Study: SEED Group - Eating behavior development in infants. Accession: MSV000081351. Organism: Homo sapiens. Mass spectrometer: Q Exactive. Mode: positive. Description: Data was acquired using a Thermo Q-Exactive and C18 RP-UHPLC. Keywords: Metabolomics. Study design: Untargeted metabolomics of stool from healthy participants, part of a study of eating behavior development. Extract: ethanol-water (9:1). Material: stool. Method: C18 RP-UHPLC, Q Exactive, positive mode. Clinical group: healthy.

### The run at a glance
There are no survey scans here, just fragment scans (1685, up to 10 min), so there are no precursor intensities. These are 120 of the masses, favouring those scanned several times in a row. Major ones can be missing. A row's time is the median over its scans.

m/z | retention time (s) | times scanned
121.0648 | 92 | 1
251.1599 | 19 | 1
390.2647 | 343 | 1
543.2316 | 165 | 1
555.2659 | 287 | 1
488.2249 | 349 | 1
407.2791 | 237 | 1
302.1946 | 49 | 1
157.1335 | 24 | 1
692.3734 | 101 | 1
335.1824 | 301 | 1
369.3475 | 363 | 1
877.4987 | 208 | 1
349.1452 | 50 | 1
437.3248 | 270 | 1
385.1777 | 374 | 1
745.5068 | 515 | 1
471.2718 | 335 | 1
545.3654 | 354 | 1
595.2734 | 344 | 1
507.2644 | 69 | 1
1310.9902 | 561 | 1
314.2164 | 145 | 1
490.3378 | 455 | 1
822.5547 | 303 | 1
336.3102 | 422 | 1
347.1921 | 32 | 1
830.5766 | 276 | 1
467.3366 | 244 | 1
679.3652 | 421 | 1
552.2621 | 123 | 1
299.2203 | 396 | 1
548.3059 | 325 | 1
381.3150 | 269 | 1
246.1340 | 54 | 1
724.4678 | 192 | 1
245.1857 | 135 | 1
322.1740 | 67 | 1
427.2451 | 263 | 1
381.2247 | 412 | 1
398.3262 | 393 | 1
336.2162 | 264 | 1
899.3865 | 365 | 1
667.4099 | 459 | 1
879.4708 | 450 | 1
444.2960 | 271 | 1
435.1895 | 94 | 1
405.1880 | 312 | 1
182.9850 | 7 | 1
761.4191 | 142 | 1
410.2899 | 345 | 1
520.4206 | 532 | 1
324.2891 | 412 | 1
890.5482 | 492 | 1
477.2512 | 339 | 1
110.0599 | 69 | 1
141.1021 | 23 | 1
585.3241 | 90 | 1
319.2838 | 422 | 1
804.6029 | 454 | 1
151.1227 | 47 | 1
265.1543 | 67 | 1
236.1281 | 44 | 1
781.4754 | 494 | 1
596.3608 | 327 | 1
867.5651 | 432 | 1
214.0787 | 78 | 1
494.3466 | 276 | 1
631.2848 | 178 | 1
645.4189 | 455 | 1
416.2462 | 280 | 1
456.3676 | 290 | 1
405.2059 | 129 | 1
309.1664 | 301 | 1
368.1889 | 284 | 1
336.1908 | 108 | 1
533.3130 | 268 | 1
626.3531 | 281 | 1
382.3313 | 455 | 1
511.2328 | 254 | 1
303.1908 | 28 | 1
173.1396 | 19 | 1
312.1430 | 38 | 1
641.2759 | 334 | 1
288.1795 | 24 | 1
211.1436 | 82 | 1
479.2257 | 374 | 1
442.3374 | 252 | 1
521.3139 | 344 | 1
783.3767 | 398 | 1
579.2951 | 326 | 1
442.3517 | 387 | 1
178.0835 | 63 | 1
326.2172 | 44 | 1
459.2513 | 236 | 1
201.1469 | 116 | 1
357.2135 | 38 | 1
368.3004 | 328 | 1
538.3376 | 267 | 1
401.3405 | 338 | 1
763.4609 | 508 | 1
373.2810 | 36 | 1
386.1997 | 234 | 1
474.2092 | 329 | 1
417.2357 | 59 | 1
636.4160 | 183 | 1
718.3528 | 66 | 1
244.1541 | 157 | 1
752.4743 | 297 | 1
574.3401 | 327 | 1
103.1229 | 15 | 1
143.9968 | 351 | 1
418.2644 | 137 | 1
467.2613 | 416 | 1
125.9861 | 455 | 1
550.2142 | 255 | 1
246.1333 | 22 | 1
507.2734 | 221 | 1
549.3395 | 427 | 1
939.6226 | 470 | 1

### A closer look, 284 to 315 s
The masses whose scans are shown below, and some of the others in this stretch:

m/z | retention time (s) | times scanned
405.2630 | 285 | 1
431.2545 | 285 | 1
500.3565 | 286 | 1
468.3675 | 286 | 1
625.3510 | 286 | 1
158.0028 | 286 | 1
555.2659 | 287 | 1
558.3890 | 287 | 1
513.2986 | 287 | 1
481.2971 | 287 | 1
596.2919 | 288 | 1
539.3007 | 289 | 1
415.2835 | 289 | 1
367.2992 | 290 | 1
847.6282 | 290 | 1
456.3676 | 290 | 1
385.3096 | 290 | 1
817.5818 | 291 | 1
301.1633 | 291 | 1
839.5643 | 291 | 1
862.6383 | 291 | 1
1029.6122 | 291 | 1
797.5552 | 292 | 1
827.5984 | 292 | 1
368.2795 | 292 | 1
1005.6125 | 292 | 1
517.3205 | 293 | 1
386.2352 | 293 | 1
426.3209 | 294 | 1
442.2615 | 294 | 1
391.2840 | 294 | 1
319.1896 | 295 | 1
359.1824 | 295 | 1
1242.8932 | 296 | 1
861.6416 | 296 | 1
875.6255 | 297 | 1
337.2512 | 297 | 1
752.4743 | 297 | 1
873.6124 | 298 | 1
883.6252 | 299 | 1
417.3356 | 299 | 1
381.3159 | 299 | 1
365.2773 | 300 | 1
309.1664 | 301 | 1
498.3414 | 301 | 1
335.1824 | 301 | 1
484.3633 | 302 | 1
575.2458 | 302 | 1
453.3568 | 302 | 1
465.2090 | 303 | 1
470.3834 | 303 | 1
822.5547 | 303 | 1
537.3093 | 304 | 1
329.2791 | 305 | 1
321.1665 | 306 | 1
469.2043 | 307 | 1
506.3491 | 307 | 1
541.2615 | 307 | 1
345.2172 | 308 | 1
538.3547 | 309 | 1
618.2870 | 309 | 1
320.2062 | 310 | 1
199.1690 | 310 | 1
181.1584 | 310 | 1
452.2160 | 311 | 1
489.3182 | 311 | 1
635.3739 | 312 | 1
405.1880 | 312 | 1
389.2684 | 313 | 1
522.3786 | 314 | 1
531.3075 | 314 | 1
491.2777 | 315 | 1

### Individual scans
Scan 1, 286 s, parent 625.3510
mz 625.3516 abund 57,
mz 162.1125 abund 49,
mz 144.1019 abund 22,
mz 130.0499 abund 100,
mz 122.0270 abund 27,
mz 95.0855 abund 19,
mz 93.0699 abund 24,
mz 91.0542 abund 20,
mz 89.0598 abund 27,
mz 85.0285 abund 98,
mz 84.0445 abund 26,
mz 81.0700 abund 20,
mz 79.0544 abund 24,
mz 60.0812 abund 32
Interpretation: By mass alone: 162.1125 C7H16NO3+, 144.1019 C7H14NO2+, 130.0499 C5H8NO3+, 95.0855 C7H11+, 93.0699 C7H9+, 91.0542 C7H7+, 89.0598 C4H9O2+, 85.0285 C4H5O2+, 84.0445 C4H6NO+, 81.0700 C6H9+, 79.0544 C6H7+, 60.0812 C3H10N+. Often a marker: 91.0542 (benzyl or tropylium), 89.0598 (polyethylene glycol unit), 85.0285 (the acylcarnitine marker); isomers are possible. Ranked ion formulas (unconfirmed): C32H53N2O8S+ 0.10.

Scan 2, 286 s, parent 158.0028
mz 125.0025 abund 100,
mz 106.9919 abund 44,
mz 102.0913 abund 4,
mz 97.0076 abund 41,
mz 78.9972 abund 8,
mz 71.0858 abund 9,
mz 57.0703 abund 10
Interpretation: Unassigned.

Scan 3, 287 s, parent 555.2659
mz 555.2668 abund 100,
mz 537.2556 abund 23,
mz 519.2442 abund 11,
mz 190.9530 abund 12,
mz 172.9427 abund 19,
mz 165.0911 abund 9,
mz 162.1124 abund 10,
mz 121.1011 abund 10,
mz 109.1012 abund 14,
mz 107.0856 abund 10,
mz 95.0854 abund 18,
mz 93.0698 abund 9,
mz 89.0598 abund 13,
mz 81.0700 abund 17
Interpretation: Losses from the precursor: H2O to 537.2556, 2 H2O to 519.2442. By mass alone: 165.0911 C10H13O2+, 162.1124 C7H16NO3+, 109.1012 C8H13+, 107.0856 C8H11+, 95.0854 C7H11+, 93.0698 C7H9+, 89.0598 C4H9O2+, 81.0700 C6H9+. Often a marker: 89.0598 (polyethylene glycol unit); isomers are possible.

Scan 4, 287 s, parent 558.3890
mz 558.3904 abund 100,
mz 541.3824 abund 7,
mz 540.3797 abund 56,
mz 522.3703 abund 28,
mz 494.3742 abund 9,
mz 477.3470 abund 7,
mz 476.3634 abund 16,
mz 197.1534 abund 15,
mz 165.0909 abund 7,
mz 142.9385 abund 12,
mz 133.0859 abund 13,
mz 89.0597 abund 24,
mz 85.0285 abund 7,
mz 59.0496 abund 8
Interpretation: Ion formula probably C32H52N3O5+. This scan alone may not settle the call.
Annotated peaks:
59.0496 C3H7O+
85.0285 C4H5O2+
165.0909 C10H13O2+
197.1534 C12H21O2+
476.3634 C31H46N3O+
477.3470 C31H45N2O2+
494.3742 C31H48N3O2+ (loss of CH2O2 + H2O)
522.3703 C32H48N3O3+ (loss of 2 H2O)
540.3797 C32H50N3O4+ (loss of H2O)
558.3904 precursor

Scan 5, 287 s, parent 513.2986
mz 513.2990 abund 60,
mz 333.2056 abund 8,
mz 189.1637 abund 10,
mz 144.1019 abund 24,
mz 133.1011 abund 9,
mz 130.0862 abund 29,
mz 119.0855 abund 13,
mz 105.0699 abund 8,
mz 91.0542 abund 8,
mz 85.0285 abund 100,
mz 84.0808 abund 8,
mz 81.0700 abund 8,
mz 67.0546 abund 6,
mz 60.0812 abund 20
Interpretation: Ranked ion formulas (unconfirmed): C26H45N2O6S+ 0.61. Under C26H45N2O6S+: fragment formulas: 333.2056 C20H29O4+, 189.1637 C14H21+, 144.1019 C7H14NO2+, 133.1011 C10H13+, 130.0862 C6H12NO2+, 119.0855 C9H11+, 105.0699 C8H9+, 91.0542 C7H7+, 85.0285 C4H5O2+, 84.0808 C5H10N+, 81.0700 C6H9+, 67.0546 C5H7+, 60.0812 C3H10N+.

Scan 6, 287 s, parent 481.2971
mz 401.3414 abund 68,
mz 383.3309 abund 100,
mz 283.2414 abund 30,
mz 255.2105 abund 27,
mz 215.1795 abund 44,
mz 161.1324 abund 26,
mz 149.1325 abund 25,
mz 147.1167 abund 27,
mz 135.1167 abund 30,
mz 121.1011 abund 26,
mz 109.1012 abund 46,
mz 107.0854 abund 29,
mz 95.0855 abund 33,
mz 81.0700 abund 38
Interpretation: Ion formula probably C27H45O5S+.
Annotated peaks:
81.0700 C6H9+
95.0855 C7H11+
107.0854 C8H11+
109.1012 C8H13+
135.1167 C10H15+
147.1167 C11H15+
149.1325 C11H17+
161.1324 C12H17+
215.1795 C16H23+
255.2105 C19H27+
283.2414 C21H31+ (loss of C6H14O5S)
383.3309 C27H43O+ (loss of H2O4S)
401.3414 C27H45O2+ (loss of SO3)

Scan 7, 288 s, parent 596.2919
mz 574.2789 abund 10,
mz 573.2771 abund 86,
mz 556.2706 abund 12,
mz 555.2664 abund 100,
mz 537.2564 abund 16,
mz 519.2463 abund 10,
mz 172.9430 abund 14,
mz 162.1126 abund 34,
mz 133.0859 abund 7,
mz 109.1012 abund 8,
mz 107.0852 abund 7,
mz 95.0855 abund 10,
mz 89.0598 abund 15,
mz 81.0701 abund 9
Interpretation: By mass alone: 162.1126 C7H16NO3+, 133.0859 C6H13O3+, 109.1012 C8H13+, 107.0852 C8H11+, 95.0855 C7H11+, 89.0598 C4H9O2+, 81.0701 C6H9+. Often a marker: 89.0598 (polyethylene glycol unit); isomers are possible.

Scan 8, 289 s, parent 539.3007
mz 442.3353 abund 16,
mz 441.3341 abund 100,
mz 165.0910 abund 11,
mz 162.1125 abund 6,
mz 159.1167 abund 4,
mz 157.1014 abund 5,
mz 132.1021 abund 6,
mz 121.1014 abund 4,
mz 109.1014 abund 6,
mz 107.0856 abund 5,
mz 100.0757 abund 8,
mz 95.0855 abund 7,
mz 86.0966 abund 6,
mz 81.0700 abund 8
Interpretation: C27H48NaO7S+; most likely C27H48O7S as [M+Na]+. No structure assigned.
Annotated peaks:
81.0700 C6H9+
95.0855 C7H11+
107.0856 C8H11+
109.1014 C8H13+
157.1014 C12H13+
159.1167 C12H15+
165.0910 C10H13O2+
441.3341 C27H46NaO3+ (loss of H2O4S)

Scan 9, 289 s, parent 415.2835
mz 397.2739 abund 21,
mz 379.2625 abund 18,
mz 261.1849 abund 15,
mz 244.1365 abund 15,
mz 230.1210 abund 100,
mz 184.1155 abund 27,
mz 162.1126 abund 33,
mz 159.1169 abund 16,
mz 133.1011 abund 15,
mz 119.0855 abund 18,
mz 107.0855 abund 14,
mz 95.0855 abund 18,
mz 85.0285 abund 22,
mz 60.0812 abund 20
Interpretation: Ion formula probably C26H39O4+.
Annotated peaks:
85.0285 C4H5O2+
95.0855 C7H11+
107.0855 C8H11+
119.0855 C9H11+
133.1011 C10H13+
159.1169 C12H15+
261.1849 C17H25O2+ (loss of C9H14O2)
379.2625 C26H35O2+ (loss of 2 H2O)
397.2739 C26H37O3+ (loss of H2O)

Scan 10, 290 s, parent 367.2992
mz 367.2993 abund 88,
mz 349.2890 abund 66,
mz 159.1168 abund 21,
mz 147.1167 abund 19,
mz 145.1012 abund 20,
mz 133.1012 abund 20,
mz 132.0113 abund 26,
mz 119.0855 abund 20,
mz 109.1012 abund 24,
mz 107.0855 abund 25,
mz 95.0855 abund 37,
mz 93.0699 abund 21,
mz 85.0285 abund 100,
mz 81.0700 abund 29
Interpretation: Composition C26H39O+; not identified further.
Annotated peaks:
81.0700 C6H9+
93.0699 C7H9+
95.0855 C7H11+
107.0855 C8H11+
109.1012 C8H13+
119.0855 C9H11+
133.1012 C10H13+
145.1012 C11H13+
147.1167 C11H15+
159.1168 C12H15+
349.2890 C26H37+ (loss of H2O)
367.2993 precursor

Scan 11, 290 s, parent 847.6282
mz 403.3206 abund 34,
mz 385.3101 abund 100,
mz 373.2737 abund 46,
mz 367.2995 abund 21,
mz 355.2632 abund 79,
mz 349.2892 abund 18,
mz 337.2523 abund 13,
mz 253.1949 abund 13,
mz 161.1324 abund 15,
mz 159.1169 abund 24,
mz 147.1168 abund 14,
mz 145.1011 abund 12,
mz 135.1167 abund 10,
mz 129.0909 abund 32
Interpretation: By mass alone: 161.1324 C12H17+, 159.1169 C12H15+, 147.1168 C11H15+, 145.1011 C11H13+, 135.1167 C10H15+, 129.0909 C7H13O2+.

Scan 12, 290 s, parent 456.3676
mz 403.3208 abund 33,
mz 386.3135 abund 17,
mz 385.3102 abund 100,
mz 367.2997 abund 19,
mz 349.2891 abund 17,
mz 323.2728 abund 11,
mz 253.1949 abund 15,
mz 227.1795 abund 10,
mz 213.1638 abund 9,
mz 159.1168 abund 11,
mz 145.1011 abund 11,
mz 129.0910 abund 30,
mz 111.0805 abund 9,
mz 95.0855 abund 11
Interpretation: Tentatively CC(O)C(O)CCC(C)C1CCC2C3C(O)CC4CC(O)CCC4(C)C3CC(O)C12C or a related isomer (C26H46O5, [M+NH4]+). Class: Steroids and steroid derivatives.
Chance of each structure for C26H46O5 [M+NH4]+:
CC(O)C(O)CCC(C)C1CCC2C3C(O)CC4CC(O)CCC4(C)C3CC(O)C12C: 0.22
CC(CCC(O)CCO)C1CCC2C3C(O)CC4CC(O)CCC4(C)C3CC(O)C12C: 0.13
other: 0.65
Annotated peaks:
95.0855 C7H11+
111.0805 C7H11O+
129.0910 C7H13O2+
145.1011 C11H13+
159.1168 C12H15+
213.1638 C16H21+
227.1795 C17H23+
323.2728 C24H35+
367.2997 C26H39O+
385.3102 C26H41O2+
403.3208 C26H43O3+ (loss of 2 H2O + NH3)

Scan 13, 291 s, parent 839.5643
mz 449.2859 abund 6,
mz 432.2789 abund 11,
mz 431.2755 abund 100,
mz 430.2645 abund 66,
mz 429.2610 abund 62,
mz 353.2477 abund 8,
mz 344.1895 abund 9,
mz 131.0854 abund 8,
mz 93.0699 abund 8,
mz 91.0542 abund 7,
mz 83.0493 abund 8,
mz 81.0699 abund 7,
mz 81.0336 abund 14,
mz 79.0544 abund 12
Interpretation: Composition C48H80NaO10+; not identified further.
Annotated peaks:
79.0544 C6H7+
81.0336 C5H5O+
81.0699 C6H9+
83.0493 C5H7O+
91.0542 C7H7+
93.0699 C7H9+
131.0854 C10H11+
353.2477 C24H33O2+
429.2610 C24H38NaO5+
431.2755 C24H40NaO5+
449.2859 C24H42NaO6+

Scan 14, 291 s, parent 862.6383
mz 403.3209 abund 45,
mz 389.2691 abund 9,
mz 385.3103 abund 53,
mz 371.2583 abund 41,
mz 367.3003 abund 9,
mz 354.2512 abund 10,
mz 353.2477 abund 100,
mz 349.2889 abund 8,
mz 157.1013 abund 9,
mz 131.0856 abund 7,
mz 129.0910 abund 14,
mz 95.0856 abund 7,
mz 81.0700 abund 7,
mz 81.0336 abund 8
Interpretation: By mass alone: 157.1013 C12H13+, 131.0856 C10H11+, 129.0910 C7H13O2+, 95.0856 C7H11+, 81.0700 C6H9+, 81.0336 C5H5O+.

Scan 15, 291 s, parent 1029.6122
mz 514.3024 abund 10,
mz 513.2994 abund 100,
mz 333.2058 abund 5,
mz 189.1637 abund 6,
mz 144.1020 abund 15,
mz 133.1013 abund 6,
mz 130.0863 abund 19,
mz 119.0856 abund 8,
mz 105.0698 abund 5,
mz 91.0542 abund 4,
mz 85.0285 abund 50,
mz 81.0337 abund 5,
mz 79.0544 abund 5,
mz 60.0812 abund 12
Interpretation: By mass alone: 144.1020 C7H14NO2+, 133.1013 C10H13+, 130.0863 C6H12NO2+, 119.0856 C9H11+, 105.0698 C8H9+, 85.0285 C4H5O2+, 60.0812 C3H10N+. Often a marker: 85.0285 (the acylcarnitine marker); isomers are possible.

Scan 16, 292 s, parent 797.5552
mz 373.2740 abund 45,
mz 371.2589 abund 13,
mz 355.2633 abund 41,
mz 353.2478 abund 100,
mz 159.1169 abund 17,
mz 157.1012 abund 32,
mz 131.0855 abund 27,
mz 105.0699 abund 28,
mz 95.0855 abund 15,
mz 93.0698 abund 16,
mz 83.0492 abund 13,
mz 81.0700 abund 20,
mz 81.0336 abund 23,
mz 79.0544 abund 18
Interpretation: By mass alone: 159.1169 C12H15+, 157.1012 C12H13+, 131.0855 C10H11+, 105.0699 C8H9+, 95.0855 C7H11+, 93.0698 C7H9+, 83.0492 C5H7O+, 81.0700 C6H9+, 81.0336 C5H5O+, 79.0544 C6H7+.

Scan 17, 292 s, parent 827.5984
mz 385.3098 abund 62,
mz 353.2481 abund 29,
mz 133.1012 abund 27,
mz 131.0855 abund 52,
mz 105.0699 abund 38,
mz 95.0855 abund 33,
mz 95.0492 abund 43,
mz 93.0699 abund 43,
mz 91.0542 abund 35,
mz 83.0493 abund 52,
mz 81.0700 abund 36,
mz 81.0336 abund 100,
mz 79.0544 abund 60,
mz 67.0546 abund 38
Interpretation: By mass alone: 133.1012 C10H13+, 131.0855 C10H11+, 105.0699 C8H9+, 95.0855 C7H11+, 95.0492 C6H7O+, 93.0699 C7H9+, 91.0542 C7H7+, 83.0493 C5H7O+, 81.0700 C6H9+, 81.0336 C5H5O+, 79.0544 C6H7+, 67.0546 C5H7+. Often a marker: 91.0542 (benzyl or tropylium); isomers are possible.

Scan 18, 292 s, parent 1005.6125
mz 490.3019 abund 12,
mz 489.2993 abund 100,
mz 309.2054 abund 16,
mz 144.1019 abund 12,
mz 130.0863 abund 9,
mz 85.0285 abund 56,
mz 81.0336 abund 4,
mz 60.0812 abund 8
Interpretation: By mass alone: 144.1019 C7H14NO2+, 130.0863 C6H12NO2+, 85.0285 C4H5O2+, 60.0812 C3H10N+. Often a marker: 85.0285 (the acylcarnitine marker); isomers are possible.

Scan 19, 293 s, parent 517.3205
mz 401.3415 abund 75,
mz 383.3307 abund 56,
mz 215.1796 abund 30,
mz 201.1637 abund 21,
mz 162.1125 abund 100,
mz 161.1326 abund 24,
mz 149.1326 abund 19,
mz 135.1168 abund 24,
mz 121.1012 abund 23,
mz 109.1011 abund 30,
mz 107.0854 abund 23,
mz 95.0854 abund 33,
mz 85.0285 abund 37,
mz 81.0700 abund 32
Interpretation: Appears at about the same time as scan 8, and together they fit one molecule, C27H48O7S, as [M+Na]+ there and [M+H]+ here. The ion is then C27H49O7S+.
Annotated peaks:
81.0700 C6H9+
85.0285 C4H5O2+
95.0854 C7H11+
107.0854 C8H11+
109.1011 C8H13+
135.1168 C10H15+
149.1326 C11H17+
161.1326 C12H17+
201.1637 C15H21+
215.1796 C16H23+

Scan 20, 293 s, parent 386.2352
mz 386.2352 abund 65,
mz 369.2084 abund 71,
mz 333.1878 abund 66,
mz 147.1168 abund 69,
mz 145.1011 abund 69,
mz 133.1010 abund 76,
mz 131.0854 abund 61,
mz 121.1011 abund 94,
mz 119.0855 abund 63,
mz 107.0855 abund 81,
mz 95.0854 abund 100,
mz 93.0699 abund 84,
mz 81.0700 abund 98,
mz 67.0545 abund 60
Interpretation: Ion formula probably C20H36NO4S+.
Annotated peaks:
67.0545 C5H7+
81.0700 C6H9+
93.0699 C7H9+
95.0854 C7H11+
107.0855 C8H11+
119.0855 C9H11+
131.0854 C10H11+
133.1010 C10H13+
145.1011 C11H13+
147.1168 C11H15+
333.1878 C20H29O2S+ (loss of 2 H2O + NH3)
369.2084 C20H33O4S+ (loss of NH3)
386.2352 precursor

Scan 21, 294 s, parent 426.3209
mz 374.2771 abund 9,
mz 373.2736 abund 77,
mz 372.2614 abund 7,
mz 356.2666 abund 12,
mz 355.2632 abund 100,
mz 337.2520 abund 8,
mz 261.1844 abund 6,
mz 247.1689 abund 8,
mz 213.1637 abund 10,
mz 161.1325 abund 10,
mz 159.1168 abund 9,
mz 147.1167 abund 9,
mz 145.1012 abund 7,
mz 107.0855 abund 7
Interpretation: Neutral formula C24H40O5 ([M+NH4]+); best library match cholic acid, SMILES CC(CCC(=O)O)C1CCC2C3C(O)CC4CC(O)CCC4(C)C3CC(O)C12C.
Annotated peaks:
107.0855 C8H11+
145.1012 C11H13+
147.1167 C11H15+
159.1168 C12H15+
161.1325 C12H17+
213.1637 C16H21+
337.2520 C24H33O+
355.2632 C24H35O2+
373.2736 C24H37O3+ (loss of 2 H2O + NH3)

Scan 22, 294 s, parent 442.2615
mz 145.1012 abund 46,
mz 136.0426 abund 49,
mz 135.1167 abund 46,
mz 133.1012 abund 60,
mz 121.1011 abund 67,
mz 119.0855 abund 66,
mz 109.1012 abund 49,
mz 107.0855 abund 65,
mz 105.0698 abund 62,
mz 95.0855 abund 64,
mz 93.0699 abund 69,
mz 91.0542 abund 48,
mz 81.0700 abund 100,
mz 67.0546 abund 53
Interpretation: C23H40NO5S+; most likely C23H39NO5S as [M+H]+. No structure assigned.
Annotated peaks:
67.0546 C5H7+
81.0700 C6H9+
91.0542 C7H7+
93.0699 C7H9+
95.0855 C7H11+
105.0698 C8H9+
107.0855 C8H11+
109.1012 C8H13+
119.0855 C9H11+
133.1012 C10H13+
135.1167 C10H15+
136.0426 C4H10NO2S+
145.1012 C11H13+

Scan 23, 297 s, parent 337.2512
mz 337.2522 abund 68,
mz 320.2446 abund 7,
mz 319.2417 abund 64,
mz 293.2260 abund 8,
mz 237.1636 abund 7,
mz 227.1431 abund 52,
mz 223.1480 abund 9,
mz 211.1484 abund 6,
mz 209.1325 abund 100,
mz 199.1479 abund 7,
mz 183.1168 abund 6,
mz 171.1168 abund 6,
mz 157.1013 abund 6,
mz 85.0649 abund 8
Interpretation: Ion formula probably C24H33O+.
Annotated peaks:
85.0649 C5H9O+
157.1013 C12H13+ (loss of C12H20O)
171.1168 C13H15+ (loss of C11H18O)
183.1168 C14H15+ (loss of C10H18O)
199.1479 C15H19+ (loss of C9H14O)
209.1325 C16H17+ (loss of C8H16O)
211.1484 C16H19+ (loss of C8H14O)
223.1480 C17H19+ (loss of C7H14O)
227.1431 C16H19O+ (loss of C8H14)
237.1636 C18H21+ (loss of C6H12O)
293.2260 C22H29+ (loss of C2H4O)
319.2417 C24H31+ (loss of H2O)
337.2522 precursor

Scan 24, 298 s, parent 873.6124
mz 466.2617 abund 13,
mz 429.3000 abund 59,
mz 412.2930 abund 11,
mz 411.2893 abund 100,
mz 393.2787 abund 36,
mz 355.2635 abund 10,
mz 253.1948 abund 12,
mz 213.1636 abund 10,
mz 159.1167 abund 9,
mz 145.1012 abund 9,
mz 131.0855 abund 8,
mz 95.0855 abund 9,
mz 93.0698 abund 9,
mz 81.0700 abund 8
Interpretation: Ion formula probably C44H89O16+. Another ion of the same compound would help confirm this.
Annotated peaks:
81.0700 C6H9+
93.0698 C7H9+
95.0855 C7H11+
131.0855 C10H11+
145.1012 C11H13+
159.1167 C12H15+
213.1636 C16H21+
253.1948 C19H25+
355.2635 C24H35O2+
393.2787 C27H37O2+
411.2893 C27H39O3+
429.3000 C27H41O4+

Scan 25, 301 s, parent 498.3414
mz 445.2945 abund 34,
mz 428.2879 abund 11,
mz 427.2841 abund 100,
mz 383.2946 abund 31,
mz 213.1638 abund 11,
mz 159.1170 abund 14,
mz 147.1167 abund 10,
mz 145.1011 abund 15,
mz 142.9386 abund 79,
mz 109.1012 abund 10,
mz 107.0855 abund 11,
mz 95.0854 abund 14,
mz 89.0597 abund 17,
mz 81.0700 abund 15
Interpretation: C27H48NO7+; most likely C27H44O7 as [M+NH4]+. No structure assigned. Class: Steroids and steroid derivatives.
Chance of each structure for C27H44O7 [M+NH4]+:
CC(CCCC(C(=O)O)C(=O)O)C1CCC2C3C(O)CC4CC(O)CCC4(C)C3CC(O)C12C (in silico): 0.13
other: 0.87
Annotated peaks:
81.0700 C6H9+
95.0854 C7H11+
107.0855 C8H11+
109.1012 C8H13+
145.1011 C11H13+
147.1167 C11H15+
159.1170 C12H15+
213.1638 C16H21+
383.2946 C26H39O2+
427.2841 C27H39O4+
445.2945 C27H41O5+ (loss of 2 H2O + NH3)

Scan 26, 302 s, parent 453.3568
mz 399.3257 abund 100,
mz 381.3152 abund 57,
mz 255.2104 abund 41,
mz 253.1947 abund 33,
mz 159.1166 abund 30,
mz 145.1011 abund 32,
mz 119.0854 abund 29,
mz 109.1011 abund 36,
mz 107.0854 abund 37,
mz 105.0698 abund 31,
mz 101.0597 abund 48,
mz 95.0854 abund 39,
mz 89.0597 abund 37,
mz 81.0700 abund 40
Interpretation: Composition C27H49O5+; not identified further. Class: Steroids and steroid derivatives.
Annotated peaks:
81.0700 C6H9+
95.0854 C7H11+
101.0597 C5H9O2+
105.0698 C8H9+
107.0854 C8H11+
109.1011 C8H13+
119.0854 C9H11+
145.1011 C11H13+
159.1166 C12H15+
381.3152 C27H41O+
399.3257 C27H43O2+ (loss of 3 H2O)

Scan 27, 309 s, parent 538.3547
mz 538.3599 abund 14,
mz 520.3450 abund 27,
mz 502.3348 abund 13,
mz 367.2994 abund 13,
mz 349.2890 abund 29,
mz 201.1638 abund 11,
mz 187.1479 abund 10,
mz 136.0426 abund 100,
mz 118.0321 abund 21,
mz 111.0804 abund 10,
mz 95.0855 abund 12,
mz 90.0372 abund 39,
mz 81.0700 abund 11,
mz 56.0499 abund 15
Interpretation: C30H52NO5S+; most likely C30H51NO5S as [M+H]+. No structure assigned. Class: Steroids and steroid derivatives.
Annotated peaks:
56.0499 C3H6N+
81.0700 C6H9+
90.0372 C3H8NS+
95.0855 C7H11+
111.0804 C7H11O+
118.0321 C4H8NOS+
136.0426 C4H10NO2S+
187.1479 C14H19+
201.1638 C15H21+
367.2994 C26H39O+
502.3348 C30H48NO3S+ (loss of 2 H2O)
520.3450 C30H50NO4S+ (loss of H2O)
538.3599 precursor

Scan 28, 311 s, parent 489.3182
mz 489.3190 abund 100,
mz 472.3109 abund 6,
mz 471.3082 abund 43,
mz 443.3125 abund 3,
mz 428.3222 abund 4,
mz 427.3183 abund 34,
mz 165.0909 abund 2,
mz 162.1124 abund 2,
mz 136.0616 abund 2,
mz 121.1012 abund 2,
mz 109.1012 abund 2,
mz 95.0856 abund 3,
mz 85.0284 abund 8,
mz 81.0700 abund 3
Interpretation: C27H46NaO6+; most likely C27H46O6 as [M+Na]+. No structure assigned.
Annotated peaks:
81.0700 C6H9+
85.0284 C4H5O2+
95.0856 C7H11+
109.1012 C8H13+
165.0909 C10H13O2+
427.3183 C26H44NaO3+ (loss of CH2O3)
443.3125 C26H44NaO4+ (loss of CH2O2)
471.3082 C27H44NaO5+ (loss of H2O)
489.3190 precursor

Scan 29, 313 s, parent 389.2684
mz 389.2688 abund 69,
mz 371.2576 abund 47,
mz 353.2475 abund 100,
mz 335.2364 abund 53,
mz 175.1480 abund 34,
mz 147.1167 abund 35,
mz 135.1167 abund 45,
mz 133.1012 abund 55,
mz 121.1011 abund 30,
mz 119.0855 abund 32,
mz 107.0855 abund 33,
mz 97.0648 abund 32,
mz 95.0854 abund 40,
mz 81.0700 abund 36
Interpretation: Level 3: related to the [M+H-H2O]+ ion of ChenoDeoxyCholic acid, CC(CCC(=O)O)C1CCC2C3C(O)CC4CC(O)CCC4(C)C3CCC12C, with +O -H2 (+13.9793 Da). (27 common, 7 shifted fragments) That gives C24H37O4+. The link is tentative.
Annotated peaks:
81.0700 C6H9+
95.0854 C7H11+
97.0648 C6H9O+
107.0855 C8H11+
119.0855 C9H11+
133.1012 C10H13+
135.1167 C10H15+
147.1167 C11H15+
175.1480 C13H19+
335.2364 C24H31O+ (loss of 3 H2O)
353.2475 C24H33O2+ (loss of 2 H2O)
371.2576 C24H35O3+ (loss of H2O)
389.2688 precursor

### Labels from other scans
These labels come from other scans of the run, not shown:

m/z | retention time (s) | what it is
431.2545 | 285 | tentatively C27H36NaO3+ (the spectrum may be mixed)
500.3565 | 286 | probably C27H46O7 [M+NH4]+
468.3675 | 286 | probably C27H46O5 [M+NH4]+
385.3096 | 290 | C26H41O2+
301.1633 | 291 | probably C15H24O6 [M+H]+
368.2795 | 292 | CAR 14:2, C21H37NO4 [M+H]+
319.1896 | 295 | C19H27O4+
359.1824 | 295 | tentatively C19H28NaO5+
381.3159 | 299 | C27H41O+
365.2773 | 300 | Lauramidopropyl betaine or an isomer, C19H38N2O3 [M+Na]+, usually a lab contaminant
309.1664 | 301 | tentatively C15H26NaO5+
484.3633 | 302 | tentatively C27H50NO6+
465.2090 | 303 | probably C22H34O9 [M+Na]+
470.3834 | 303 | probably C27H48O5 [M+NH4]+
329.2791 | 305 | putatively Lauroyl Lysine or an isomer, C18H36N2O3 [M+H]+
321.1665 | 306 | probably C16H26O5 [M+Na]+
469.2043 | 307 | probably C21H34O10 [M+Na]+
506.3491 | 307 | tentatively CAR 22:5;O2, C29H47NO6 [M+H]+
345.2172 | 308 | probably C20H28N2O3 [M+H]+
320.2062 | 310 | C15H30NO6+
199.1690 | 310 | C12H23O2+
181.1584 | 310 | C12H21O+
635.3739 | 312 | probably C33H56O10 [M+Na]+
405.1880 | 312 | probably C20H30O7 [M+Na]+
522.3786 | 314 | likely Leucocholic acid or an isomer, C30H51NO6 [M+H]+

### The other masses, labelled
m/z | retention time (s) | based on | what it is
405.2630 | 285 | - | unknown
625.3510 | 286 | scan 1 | unknown
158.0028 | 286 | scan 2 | unknown
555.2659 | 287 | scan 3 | unknown
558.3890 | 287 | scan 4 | tentatively C32H52N3O5+
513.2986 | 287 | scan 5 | unknown
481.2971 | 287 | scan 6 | tentatively C27H45O5S+
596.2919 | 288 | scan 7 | unknown
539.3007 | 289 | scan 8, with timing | probably [M+Na]+ of the molecule that gives 517.3205 (C27H48O7S)
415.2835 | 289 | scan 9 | tentatively C26H39O4+
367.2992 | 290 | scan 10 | C26H39O+
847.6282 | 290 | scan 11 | unknown
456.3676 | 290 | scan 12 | tentatively CC(O)C(O)CCC(C)C1CCC2C3C(O)CC4CC(O)CCC4(C)C3CC(O)C12C or an isomer, C26H46O5 [M+NH4]+
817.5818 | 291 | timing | probably [2M+H]+ of the molecule that gives 426.3209 (putatively cholic acid)
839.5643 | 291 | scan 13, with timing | probably [2M+Na]+ of the molecule that gives 426.3209 (putatively cholic acid)
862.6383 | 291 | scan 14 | unknown
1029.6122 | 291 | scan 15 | unknown
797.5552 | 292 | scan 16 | unknown
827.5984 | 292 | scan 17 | unknown
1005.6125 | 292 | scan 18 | unknown
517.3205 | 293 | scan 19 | probably C27H48O7S [M+H]+
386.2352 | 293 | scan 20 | tentatively C20H36NO4S+
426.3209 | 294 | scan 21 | putatively cholic acid, C24H40O5 [M+NH4]+
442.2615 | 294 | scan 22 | probably C23H39NO5S [M+H]+
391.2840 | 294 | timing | probably [M+H-H2O]+ of the molecule that gives 426.3209 (putatively cholic acid)
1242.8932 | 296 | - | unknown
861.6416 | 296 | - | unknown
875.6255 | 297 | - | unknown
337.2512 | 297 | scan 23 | tentatively C24H33O+
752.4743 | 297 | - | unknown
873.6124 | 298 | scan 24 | tentatively C44H89O16+
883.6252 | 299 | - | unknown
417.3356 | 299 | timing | probably [M+H-2H2O]+ of the molecule that gives 470.3834 (C27H48O5)
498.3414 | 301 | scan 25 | probably C27H44O7 [M+NH4]+
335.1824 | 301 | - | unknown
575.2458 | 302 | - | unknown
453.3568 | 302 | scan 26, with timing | probably [M+H]+ of the molecule that gives 470.3834 (C27H48O5)
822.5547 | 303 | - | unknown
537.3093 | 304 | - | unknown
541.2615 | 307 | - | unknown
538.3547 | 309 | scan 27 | probably C30H51NO5S [M+H]+
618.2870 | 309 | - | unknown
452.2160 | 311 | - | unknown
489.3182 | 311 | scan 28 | probably C27H46O6 [M+Na]+
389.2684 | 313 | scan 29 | C24H37O4+
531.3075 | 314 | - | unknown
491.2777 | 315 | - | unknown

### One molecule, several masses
- At 293 s, 2 masses probably come from one molecule, C27H48O7S: 517.3205 [M+H]+ and 539.3007 [M+Na]+.
- At 294 s, 4 masses probably come from one molecule, putatively cholic acid (C24H40O5): 426.3209 [M+NH4]+, 391.2840 [M+H-H2O]+, 817.5818 [2M+H]+ and 839.5643 [2M+Na]+.
- At 303 s, 3 masses probably come from one molecule, C27H48O5: 470.3834 [M+NH4]+, 453.3568 [M+H]+ and 417.3356 [M+H-2H2O]+.